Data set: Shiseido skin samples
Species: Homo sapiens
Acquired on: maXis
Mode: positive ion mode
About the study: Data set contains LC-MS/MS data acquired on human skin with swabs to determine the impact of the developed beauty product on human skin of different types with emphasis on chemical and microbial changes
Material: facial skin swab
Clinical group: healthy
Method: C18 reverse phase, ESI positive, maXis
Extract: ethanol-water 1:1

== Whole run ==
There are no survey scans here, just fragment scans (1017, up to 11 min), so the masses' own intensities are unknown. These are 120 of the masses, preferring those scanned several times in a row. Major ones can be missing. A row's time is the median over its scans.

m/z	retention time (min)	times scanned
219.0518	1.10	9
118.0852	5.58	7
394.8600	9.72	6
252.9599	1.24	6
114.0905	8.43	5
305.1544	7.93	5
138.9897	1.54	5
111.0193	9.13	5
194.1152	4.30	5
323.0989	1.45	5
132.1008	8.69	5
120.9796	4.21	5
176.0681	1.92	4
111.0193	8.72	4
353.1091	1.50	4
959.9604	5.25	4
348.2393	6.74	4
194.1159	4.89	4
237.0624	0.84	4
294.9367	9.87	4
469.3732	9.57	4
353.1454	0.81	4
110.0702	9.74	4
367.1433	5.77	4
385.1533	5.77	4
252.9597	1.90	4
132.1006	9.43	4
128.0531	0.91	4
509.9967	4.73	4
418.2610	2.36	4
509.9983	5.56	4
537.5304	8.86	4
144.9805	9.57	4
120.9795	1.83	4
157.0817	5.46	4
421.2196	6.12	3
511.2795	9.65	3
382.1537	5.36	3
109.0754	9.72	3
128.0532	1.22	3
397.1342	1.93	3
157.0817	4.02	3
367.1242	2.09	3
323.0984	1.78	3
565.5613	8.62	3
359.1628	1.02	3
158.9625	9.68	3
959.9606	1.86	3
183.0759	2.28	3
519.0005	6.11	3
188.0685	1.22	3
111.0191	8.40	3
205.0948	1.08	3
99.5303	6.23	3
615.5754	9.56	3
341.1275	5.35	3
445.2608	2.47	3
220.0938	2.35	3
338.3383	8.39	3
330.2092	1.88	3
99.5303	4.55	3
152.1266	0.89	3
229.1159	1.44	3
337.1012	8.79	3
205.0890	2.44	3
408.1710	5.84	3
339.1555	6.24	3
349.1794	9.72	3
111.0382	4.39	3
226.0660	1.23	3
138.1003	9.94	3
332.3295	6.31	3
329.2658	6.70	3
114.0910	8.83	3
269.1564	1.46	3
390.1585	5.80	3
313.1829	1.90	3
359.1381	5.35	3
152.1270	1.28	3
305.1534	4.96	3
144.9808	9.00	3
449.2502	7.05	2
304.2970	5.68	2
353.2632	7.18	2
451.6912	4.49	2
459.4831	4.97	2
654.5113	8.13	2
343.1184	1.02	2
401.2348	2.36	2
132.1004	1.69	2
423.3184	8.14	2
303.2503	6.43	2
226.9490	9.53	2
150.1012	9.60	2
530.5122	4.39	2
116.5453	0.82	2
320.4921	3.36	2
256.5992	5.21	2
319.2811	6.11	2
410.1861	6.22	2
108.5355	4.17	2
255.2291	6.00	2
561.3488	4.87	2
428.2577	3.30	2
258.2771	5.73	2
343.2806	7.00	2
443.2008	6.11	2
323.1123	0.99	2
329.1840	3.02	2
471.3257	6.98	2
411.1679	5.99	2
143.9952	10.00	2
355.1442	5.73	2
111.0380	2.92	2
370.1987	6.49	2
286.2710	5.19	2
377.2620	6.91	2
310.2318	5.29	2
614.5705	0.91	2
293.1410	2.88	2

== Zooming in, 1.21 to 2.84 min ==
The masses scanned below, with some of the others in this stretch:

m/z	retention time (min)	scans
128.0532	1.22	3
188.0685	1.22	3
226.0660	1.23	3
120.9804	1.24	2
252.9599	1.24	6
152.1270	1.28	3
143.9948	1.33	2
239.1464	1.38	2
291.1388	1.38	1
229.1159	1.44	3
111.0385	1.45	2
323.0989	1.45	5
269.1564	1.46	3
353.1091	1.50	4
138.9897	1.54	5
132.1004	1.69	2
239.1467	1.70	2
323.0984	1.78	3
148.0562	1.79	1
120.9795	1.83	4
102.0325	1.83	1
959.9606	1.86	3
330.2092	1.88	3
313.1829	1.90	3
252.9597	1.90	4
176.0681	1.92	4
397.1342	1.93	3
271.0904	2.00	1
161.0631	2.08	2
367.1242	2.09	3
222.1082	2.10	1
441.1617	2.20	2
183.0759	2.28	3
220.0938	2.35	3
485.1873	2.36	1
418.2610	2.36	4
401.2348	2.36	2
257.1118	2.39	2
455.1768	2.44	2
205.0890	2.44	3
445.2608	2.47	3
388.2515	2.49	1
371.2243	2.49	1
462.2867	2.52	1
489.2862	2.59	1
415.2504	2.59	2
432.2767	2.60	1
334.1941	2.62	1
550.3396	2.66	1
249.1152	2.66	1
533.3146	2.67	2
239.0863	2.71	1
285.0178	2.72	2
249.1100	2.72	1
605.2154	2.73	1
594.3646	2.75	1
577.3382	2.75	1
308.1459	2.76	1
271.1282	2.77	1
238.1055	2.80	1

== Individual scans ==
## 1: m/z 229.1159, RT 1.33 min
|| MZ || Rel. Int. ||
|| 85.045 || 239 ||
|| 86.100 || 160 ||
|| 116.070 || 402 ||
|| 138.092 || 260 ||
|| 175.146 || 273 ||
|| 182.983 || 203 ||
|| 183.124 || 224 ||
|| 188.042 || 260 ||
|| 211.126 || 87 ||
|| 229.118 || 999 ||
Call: Tentative composition C10H17N2O4+. A better scan would help confirm this.

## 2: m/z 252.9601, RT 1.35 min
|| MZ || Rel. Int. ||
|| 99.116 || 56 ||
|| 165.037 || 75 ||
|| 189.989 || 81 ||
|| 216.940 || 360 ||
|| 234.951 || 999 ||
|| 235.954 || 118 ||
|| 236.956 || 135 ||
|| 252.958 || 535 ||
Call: Likely inorganic or metal-containing ion. Estimated probability 0.80.

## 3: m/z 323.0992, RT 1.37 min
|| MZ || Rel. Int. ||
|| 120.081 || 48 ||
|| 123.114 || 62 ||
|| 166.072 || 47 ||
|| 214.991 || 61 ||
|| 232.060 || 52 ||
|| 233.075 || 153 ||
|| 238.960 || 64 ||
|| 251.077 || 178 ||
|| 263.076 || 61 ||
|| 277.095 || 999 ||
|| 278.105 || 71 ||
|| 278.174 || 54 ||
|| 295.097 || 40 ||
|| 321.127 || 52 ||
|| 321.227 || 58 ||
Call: Tentative composition C18H15N2O4+. A better scan would help confirm this. Estimated probability 0.71.
Structure candidates for C18H14N2O4 [M+H]+, most likely first: CC(C(=O)O)N1C(=O)c2ccccc2N2C(=O)c3ccccc3C21 (in silico), p=12%; other, p=88%
Peak formulas, by exact mass: m/z 120.081 C8H10N+; m/z 232.060 C12H10NO4+ (C6H5N lost); m/z 277.095 C17H13N2O2+ (CH2O2 lost)

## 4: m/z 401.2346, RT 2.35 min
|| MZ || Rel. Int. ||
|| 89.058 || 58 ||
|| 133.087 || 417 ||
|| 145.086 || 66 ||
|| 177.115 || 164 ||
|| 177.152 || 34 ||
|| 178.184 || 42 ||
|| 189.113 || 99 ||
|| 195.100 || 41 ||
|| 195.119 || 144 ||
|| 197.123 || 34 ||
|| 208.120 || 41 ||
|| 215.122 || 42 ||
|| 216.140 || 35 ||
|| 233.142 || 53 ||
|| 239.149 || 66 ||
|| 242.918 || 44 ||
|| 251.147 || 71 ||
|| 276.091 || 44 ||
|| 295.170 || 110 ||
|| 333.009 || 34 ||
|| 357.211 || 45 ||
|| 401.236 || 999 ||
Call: Tentative composition C17H37O10+. Estimated probability 0.56.
Structure candidates for C17H36O10 [M+H]+, most likely first: OCCOCCOCC(COCCO)(COCCO)COCCOCCO, p=22%; OCCOCCOCCOCC(CO)(COCCO)COCCOCCO, p=12%; other, p=66%
Peak formulas, by exact mass: m/z 89.058 C4H9O2+; m/z 133.087 C6H13O3+; m/z 145.086 C7H13O3+; m/z 189.113 C9H17O4+; m/z 195.100 C11H15O3+; m/z 195.119 C15H15+; m/z 239.149 C10H23O6+; m/z 251.147 C11H23O6+; m/z 357.211 C15H33O9+ (C2H4O lost); m/z 401.236 C17H37O10+ (precursor)

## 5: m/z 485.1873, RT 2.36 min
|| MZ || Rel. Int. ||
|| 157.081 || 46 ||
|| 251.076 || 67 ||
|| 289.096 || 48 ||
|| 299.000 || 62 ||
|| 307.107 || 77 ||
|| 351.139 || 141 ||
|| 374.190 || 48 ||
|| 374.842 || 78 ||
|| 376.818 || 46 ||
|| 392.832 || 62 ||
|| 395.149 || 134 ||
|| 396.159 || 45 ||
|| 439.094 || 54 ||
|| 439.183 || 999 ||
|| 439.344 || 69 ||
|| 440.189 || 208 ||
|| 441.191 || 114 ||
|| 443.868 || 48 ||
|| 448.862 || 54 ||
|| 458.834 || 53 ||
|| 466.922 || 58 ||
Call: Formula candidates: C32H25N2O3+ 0.43; C29H29N2O3S+ 0.09. Losses from the precursor: CH2O2 to 439.183.

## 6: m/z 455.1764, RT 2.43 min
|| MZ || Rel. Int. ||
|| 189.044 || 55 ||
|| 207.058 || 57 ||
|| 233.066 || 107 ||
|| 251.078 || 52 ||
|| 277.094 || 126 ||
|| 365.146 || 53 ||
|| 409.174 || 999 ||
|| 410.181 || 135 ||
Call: Likely metal adduct ion. Estimated probability 0.56.

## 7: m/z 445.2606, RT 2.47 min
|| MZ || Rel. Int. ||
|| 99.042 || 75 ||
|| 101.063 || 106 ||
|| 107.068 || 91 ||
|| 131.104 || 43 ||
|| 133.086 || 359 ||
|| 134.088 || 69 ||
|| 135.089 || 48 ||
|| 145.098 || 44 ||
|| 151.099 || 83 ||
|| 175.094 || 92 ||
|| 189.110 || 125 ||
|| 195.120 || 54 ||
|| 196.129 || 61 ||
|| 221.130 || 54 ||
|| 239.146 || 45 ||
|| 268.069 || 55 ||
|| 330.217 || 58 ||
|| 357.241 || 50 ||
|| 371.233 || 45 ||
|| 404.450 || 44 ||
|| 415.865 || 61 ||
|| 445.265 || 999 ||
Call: Tentative composition C19H41O11+. A better scan would help confirm this.

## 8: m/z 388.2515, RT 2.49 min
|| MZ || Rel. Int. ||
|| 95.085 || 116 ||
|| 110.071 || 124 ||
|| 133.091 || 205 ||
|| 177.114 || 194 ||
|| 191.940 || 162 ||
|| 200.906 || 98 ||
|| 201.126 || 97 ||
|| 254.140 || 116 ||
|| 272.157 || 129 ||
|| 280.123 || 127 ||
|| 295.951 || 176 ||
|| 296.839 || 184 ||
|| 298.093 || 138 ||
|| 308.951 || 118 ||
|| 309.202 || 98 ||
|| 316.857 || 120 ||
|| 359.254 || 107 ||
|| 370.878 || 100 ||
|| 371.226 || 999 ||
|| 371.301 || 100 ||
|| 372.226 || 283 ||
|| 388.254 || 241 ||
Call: Tentative composition C16H38NO9+. A better scan would help confirm this.

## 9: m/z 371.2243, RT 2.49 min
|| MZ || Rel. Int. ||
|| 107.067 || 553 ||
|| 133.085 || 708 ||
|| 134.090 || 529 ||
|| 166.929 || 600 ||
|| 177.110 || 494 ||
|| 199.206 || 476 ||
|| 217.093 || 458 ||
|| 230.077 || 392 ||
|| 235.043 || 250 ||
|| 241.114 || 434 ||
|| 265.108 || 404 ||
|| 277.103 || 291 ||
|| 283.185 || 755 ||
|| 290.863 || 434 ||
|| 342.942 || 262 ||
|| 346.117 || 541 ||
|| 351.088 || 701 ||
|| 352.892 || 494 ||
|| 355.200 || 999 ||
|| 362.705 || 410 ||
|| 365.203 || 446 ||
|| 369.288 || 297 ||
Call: Tentative composition C16H35O9+. A better scan would help confirm this. Some main peaks are unassigned, so the spectrum may be mixed.

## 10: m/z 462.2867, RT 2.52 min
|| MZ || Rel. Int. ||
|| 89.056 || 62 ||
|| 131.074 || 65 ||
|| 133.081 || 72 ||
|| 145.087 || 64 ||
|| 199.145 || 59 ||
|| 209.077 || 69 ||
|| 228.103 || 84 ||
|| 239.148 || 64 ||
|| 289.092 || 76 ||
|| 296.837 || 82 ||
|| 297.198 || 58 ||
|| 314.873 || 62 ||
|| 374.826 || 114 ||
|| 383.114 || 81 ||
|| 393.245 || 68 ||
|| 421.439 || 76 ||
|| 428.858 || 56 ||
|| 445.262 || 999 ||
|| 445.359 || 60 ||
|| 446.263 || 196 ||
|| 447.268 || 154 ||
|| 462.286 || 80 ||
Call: Likely formula C19H40O11 ([M+NH4]+, ion C19H44NO11+). A better scan would help confirm this. Estimated probability 0.76.
Peak formulas, by exact mass: m/z 145.087 C7H13O3+; m/z 228.103 C14H14NO2+; m/z 239.148 C10H23O6+; m/z 445.262 C19H41O11+ (NH3 lost); m/z 462.286 C19H44NO11+ (precursor)

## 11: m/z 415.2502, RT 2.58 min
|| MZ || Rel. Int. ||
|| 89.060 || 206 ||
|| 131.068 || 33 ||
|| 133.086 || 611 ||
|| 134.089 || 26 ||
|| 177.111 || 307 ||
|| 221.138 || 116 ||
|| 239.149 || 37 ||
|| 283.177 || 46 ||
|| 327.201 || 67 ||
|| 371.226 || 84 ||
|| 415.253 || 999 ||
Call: [M+H]+ of Nonaethylene glycol (C18H38O10); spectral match. OCCOCCOCCOCCOCCOCCOCCOCCOCCO A positional isomer or stereoisomer could give the same spectrum.
Peak formulas, by exact mass: m/z 89.060 C4H9O2+; m/z 133.086 C6H13O3+; m/z 177.111 C8H17O4+; m/z 221.138 C10H21O5+; m/z 239.149 C10H23O6+; m/z 283.177 C12H27O7+; m/z 327.201 C14H31O8+ (C4H8O2 lost); m/z 371.226 C16H35O9+ (C2H4O lost); m/z 415.253 C18H39O10+ (precursor)

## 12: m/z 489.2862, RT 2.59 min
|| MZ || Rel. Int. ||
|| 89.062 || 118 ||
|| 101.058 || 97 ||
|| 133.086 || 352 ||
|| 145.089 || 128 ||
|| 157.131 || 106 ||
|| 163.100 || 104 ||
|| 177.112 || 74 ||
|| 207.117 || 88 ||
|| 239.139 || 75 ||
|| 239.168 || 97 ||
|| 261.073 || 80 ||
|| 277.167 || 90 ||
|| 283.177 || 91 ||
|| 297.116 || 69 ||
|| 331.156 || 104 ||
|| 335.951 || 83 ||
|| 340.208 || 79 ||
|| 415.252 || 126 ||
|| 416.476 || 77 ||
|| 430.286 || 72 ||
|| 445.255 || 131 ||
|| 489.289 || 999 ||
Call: Tentative composition C21H45O12+. A better scan would help confirm this.

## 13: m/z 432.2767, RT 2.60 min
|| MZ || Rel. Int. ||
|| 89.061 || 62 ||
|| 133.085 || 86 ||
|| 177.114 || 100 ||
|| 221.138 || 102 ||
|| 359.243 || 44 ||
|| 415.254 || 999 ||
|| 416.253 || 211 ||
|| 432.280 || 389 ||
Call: Elutes with scan 11, and together they fit one molecule, C18H38O10, as [M+H]+ there and [M+NH4]+ here. The ion is then C18H42NO10+.
Peak formulas, by exact mass: m/z 89.061 C4H9O2+; m/z 133.085 C6H13O3+; m/z 177.114 C8H17O4+; m/z 221.138 C10H21O5+; m/z 415.254 C18H39O10+ (NH3 lost); m/z 416.253 C17H38NO10+ (CH4 lost); m/z 432.280 C18H42NO10+ (precursor)

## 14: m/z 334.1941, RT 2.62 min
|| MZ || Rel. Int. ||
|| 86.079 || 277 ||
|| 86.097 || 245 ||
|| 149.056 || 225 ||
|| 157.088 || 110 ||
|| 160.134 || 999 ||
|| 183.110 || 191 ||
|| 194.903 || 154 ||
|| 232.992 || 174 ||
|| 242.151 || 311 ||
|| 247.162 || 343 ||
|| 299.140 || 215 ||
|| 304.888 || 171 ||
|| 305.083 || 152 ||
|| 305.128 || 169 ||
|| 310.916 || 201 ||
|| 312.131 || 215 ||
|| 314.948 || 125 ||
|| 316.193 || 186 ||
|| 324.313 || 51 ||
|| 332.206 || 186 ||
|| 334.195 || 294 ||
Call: Tentative composition C14H28N3O6+. A better scan would help confirm this. Some main peaks are unassigned, so the spectrum may be mixed.

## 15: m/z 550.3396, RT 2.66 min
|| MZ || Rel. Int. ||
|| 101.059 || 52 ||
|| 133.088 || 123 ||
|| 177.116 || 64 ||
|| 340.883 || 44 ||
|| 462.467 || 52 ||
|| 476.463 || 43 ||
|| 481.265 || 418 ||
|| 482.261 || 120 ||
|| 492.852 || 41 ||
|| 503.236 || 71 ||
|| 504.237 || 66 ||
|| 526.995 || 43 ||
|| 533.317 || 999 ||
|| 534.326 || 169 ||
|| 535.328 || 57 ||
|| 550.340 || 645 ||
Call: Likely formula C23H48O13 ([M+NH4]+, ion C23H52NO13+). A better scan would help confirm this. Estimated probability 0.77.
Structure candidates for C23H48O13 [M+NH4]+, most likely first: OCCOCCOCCOCCOCCOCC(O)COCCOCCOCCOCCOCCO (in silico), p=7%; OCCOCCOCCOCCOCCOCCOCC(O)COCCOCCOCCOCCO (in silico), p=4%; other, p=89%
Peak formulas, by exact mass: m/z 101.059 C5H9O2+; m/z 533.317 C23H49O13+ (NH3 lost); m/z 550.340 C23H52NO13+ (precursor)

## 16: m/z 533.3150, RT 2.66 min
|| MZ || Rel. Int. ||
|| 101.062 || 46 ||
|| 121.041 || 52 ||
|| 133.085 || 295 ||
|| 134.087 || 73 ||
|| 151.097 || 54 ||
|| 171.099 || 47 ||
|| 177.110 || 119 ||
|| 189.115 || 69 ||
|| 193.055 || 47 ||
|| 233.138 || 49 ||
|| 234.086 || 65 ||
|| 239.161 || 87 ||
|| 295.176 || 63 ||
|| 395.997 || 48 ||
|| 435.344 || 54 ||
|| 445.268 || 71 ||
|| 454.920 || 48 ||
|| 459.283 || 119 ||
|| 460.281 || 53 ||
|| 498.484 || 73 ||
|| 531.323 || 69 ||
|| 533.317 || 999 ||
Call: Appears at about the same time as scan 15, and together they fit one molecule, C23H48O13, as [M+NH4]+ there and [M+H]+ here. That would make the ion C23H49O13+.

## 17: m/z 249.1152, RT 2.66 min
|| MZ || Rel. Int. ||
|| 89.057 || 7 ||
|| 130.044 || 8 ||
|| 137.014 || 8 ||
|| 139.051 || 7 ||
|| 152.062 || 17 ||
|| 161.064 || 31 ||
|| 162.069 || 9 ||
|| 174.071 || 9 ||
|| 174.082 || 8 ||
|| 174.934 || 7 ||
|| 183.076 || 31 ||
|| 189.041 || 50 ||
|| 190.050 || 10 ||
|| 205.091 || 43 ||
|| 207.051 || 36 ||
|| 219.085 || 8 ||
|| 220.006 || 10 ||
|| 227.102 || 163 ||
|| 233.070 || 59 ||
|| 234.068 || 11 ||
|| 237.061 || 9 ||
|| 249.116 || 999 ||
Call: Reads as calcium adduct ion (CaC9H20N3ONa+). Estimated probability 0.59.

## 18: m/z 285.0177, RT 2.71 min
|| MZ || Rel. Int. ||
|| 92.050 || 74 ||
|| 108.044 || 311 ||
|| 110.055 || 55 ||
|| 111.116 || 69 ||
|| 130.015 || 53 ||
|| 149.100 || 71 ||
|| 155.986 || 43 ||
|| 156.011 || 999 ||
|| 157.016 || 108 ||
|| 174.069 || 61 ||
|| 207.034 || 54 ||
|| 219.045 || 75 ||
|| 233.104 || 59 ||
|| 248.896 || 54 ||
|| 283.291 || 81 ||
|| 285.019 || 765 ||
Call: Tentatively Sulfachloropyridazine, Nc1ccc(S(=O)(=O)Nc2ccc(Cl)nn2)cc1 (C10H9ClN4O2S, [M+H]+). A better scan would help confirm this. Estimated probability 0.55.
Structure candidates for C10H9ClN4O2S [M+H]+, most likely first: Sulfachloropyridazine, Nc1ccc(S(=O)(=O)Nc2ccc(Cl)nn2)cc1, p=55%; Sulfaclozine, Nc1ccc(S(=O)(=O)Nc2cncc(Cl)n2)cc1, p=7%; other, p=38%
Peak formulas, by exact mass: m/z 92.050 C6H6N+; m/z 108.044 C6H6NO+; m/z 130.015 C4H5ClN3+; m/z 156.011 C6H6NO2S+; m/z 219.045 C10H8ClN4+ (H2O2S lost); m/z 285.019 C10H10ClN4O2S+ (precursor)

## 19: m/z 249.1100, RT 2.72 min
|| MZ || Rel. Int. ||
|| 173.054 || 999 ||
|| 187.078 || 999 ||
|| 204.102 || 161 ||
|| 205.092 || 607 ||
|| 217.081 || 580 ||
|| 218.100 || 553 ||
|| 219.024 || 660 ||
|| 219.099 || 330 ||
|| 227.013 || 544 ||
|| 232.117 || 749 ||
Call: Tentative composition C14H17O4+. A better scan would help confirm this. Some main peaks are unassigned, so the spectrum may be mixed.

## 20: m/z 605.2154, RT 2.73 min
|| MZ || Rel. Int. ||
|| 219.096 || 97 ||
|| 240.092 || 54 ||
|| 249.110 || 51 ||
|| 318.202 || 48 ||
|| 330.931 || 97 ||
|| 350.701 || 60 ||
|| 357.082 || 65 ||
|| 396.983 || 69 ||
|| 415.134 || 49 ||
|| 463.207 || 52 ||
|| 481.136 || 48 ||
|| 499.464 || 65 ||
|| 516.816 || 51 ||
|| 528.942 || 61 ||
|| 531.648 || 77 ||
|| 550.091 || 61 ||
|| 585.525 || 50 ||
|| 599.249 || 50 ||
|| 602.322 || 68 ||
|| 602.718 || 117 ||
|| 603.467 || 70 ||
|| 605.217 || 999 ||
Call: Tentative composition C28H38NaO13+. A better scan would help confirm this.

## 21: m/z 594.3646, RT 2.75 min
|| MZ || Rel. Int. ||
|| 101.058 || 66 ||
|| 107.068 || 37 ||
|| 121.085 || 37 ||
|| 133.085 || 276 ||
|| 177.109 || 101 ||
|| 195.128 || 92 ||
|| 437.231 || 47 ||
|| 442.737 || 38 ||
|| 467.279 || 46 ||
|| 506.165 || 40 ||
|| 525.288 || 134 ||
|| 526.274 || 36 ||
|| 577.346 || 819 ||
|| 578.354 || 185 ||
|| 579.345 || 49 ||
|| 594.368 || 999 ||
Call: Likely formula C25H52O14 ([M+NH4]+, ion C25H56NO14+). A better scan would help confirm this. Estimated probability 0.81.
Peak formulas, by exact mass: m/z 101.058 C5H9O2+; m/z 121.085 C5H13O3+; m/z 133.085 C6H13O3+; m/z 577.346 C25H53O14+ (NH3 lost); m/z 594.368 C25H56NO14+ (precursor)

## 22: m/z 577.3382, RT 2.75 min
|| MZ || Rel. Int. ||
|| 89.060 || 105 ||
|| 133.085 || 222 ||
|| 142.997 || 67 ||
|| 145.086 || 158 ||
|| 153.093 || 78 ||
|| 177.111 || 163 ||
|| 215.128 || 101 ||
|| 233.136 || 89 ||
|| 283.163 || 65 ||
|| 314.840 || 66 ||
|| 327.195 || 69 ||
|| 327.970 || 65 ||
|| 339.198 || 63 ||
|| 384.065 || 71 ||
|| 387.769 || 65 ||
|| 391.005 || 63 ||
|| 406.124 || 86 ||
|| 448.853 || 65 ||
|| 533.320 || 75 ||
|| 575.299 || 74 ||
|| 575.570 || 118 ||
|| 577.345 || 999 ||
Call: Comes out with scan 21, and the two masses fit one molecule, C25H52O14, as [M+NH4]+ there and [M+H]+ here. The ion is then C25H53O14+.

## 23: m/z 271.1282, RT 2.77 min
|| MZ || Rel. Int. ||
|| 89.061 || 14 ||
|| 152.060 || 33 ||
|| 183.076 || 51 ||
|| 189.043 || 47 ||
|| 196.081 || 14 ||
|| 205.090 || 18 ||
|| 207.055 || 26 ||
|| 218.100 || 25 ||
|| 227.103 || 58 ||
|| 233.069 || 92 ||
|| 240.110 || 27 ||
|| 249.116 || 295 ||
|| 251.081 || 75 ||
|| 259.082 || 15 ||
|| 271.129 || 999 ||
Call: Reads as calcium adduct ion (CaC9H24N2O3Na+). Estimated probability 0.55.

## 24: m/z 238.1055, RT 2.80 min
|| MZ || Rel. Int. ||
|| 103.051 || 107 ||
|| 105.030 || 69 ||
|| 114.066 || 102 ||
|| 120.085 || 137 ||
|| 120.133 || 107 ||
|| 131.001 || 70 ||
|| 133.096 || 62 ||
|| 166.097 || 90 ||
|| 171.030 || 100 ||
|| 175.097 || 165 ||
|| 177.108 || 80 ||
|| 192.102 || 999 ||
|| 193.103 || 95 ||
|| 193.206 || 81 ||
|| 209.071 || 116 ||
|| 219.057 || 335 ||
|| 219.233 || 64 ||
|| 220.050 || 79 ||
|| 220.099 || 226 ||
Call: Tentatively N-lactoyl-phenylalanine, CC(O)C(=O)NC(Cc1ccccc1)C(=O)O or a related isomer (C12H15NO4, [M+H]+). A better scan would help confirm this. Estimated probability 0.54.
Structure candidates for C12H15NO4 [M+H]+, most likely first: N-lactoyl-phenylalanine, CC(O)C(=O)NC(Cc1ccccc1)C(=O)O, p=29%; 3-hydroxypropionyl phenylalanine, O=C(CCO)NC(Cc1ccccc1)C(=O)O, p=9%; 2-[(2-methoxyacetyl)amino]-3-phenylpropanoic acid, COCC(=O)NC(Cc1ccccc1)C(=O)O, p=3%; other, p=59%
Peak formulas, by exact mass: m/z 192.102 C11H14NO2+ (CH2O2 lost); m/z 220.099 C12H14NO3+ (H2O lost)

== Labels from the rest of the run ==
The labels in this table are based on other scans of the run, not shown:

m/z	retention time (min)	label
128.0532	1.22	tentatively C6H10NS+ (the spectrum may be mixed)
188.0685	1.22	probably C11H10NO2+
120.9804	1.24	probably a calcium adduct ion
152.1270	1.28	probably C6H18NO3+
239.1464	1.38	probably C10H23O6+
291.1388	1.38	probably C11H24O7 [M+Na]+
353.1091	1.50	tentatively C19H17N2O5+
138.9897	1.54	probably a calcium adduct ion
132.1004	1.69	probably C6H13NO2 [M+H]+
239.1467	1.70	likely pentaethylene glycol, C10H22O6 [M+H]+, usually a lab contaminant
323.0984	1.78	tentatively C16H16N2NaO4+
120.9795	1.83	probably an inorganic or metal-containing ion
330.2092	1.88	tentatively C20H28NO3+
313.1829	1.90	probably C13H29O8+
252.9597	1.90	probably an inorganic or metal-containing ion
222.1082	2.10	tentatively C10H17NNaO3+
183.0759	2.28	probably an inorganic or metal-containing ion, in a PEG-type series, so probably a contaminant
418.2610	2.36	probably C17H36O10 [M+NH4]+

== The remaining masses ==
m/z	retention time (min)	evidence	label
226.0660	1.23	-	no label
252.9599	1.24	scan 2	probably an inorganic or metal-containing ion
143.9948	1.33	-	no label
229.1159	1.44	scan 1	tentatively C10H17N2O4+
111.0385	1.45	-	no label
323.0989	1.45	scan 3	tentatively C18H15N2O4+
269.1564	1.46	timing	probably [M+H]+ of the molecule that gives 291.1388 (C11H24O7)
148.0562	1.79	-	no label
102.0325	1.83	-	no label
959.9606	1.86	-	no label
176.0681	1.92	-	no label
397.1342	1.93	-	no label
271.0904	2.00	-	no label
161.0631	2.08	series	likely an ethoxylated polymer, in a series 44.026 Da apart in neutral mass
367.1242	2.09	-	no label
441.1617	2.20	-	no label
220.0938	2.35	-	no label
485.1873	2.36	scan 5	no label
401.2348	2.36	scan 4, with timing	probably [M+H]+ of the molecule that gives 418.2610 (C17H36O10)
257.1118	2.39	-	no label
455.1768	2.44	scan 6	probably a metal adduct ion
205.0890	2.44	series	likely an ethoxylated polymer, in a series 44.026 Da apart in neutral mass
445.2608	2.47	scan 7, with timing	probably [M+H]+ of the molecule that gives 462.2867 (C19H40O11)
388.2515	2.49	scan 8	tentatively C16H38NO9+
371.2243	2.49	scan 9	tentatively C16H35O9+ (the spectrum may be mixed), in a PEG-type series, so probably a contaminant
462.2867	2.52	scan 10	probably C19H40O11 [M+NH4]+
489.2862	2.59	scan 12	tentatively C21H45O12+, in a PEG-type series, so probably a contaminant
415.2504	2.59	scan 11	putatively Nonaethylene glycol, C18H38O10 [M+H]+, usually a lab contaminant
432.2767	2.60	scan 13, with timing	probably [M+NH4]+ of the molecule that gives 415.2504 (putatively Nonaethylene glycol), usually a lab contaminant
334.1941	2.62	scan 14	tentatively C14H28N3O6+ (the spectrum may be mixed)
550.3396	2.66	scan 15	probably C23H48O13 [M+NH4]+
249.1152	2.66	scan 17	probably a calcium adduct ion, in a PEG-type series, so probably a contaminant
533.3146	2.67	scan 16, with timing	probably [M+H]+ of the molecule that gives 550.3396 (C23H48O13)
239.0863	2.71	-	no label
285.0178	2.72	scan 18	tentatively Sulfachloropyridazine, C10H9ClN4O2S [M+H]+, often an added standard
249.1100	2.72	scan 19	tentatively C14H17O4+ (the spectrum may be mixed)
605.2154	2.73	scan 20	tentatively C28H38NaO13+
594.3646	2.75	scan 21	probably C25H52O14 [M+NH4]+
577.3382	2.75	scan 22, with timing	probably [M+H]+ of the molecule that gives 594.3646 (C25H52O14)
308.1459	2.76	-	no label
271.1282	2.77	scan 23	probably a calcium adduct ion, in a PEG-type series, so probably a contaminant
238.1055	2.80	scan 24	tentatively N-lactoyl-phenylalanine or an isomer, C12H15NO4 [M+H]+

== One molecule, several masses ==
- At 1.38 min, 2 masses probably come from one molecule, C11H24O7: 291.1388 [M+Na]+ and 269.1564 [M+H]+.
- At 2.36 min, 2 masses probably come from one molecule, C17H36O10: 418.2610 [M+NH4]+ and 401.2348 [M+H]+.
- At 2.52 min, 2 masses probably come from one molecule, C19H40O11: 462.2867 [M+NH4]+ and 445.2608 [M+H]+.
- At 2.59 min, 2 masses probably come from one molecule, putatively Nonaethylene glycol (C18H38O10), usually a lab contaminant: 415.2504 [M+H]+ and 432.2767 [M+NH4]+.
- At 2.66 min, 2 masses probably come from one molecule, C23H48O13: 550.3396 [M+NH4]+ and 533.3146 [M+H]+.
- At 2.75 min, 2 masses probably come from one molecule, C25H52O14: 594.3646 [M+NH4]+ and 577.3382 [M+H]+.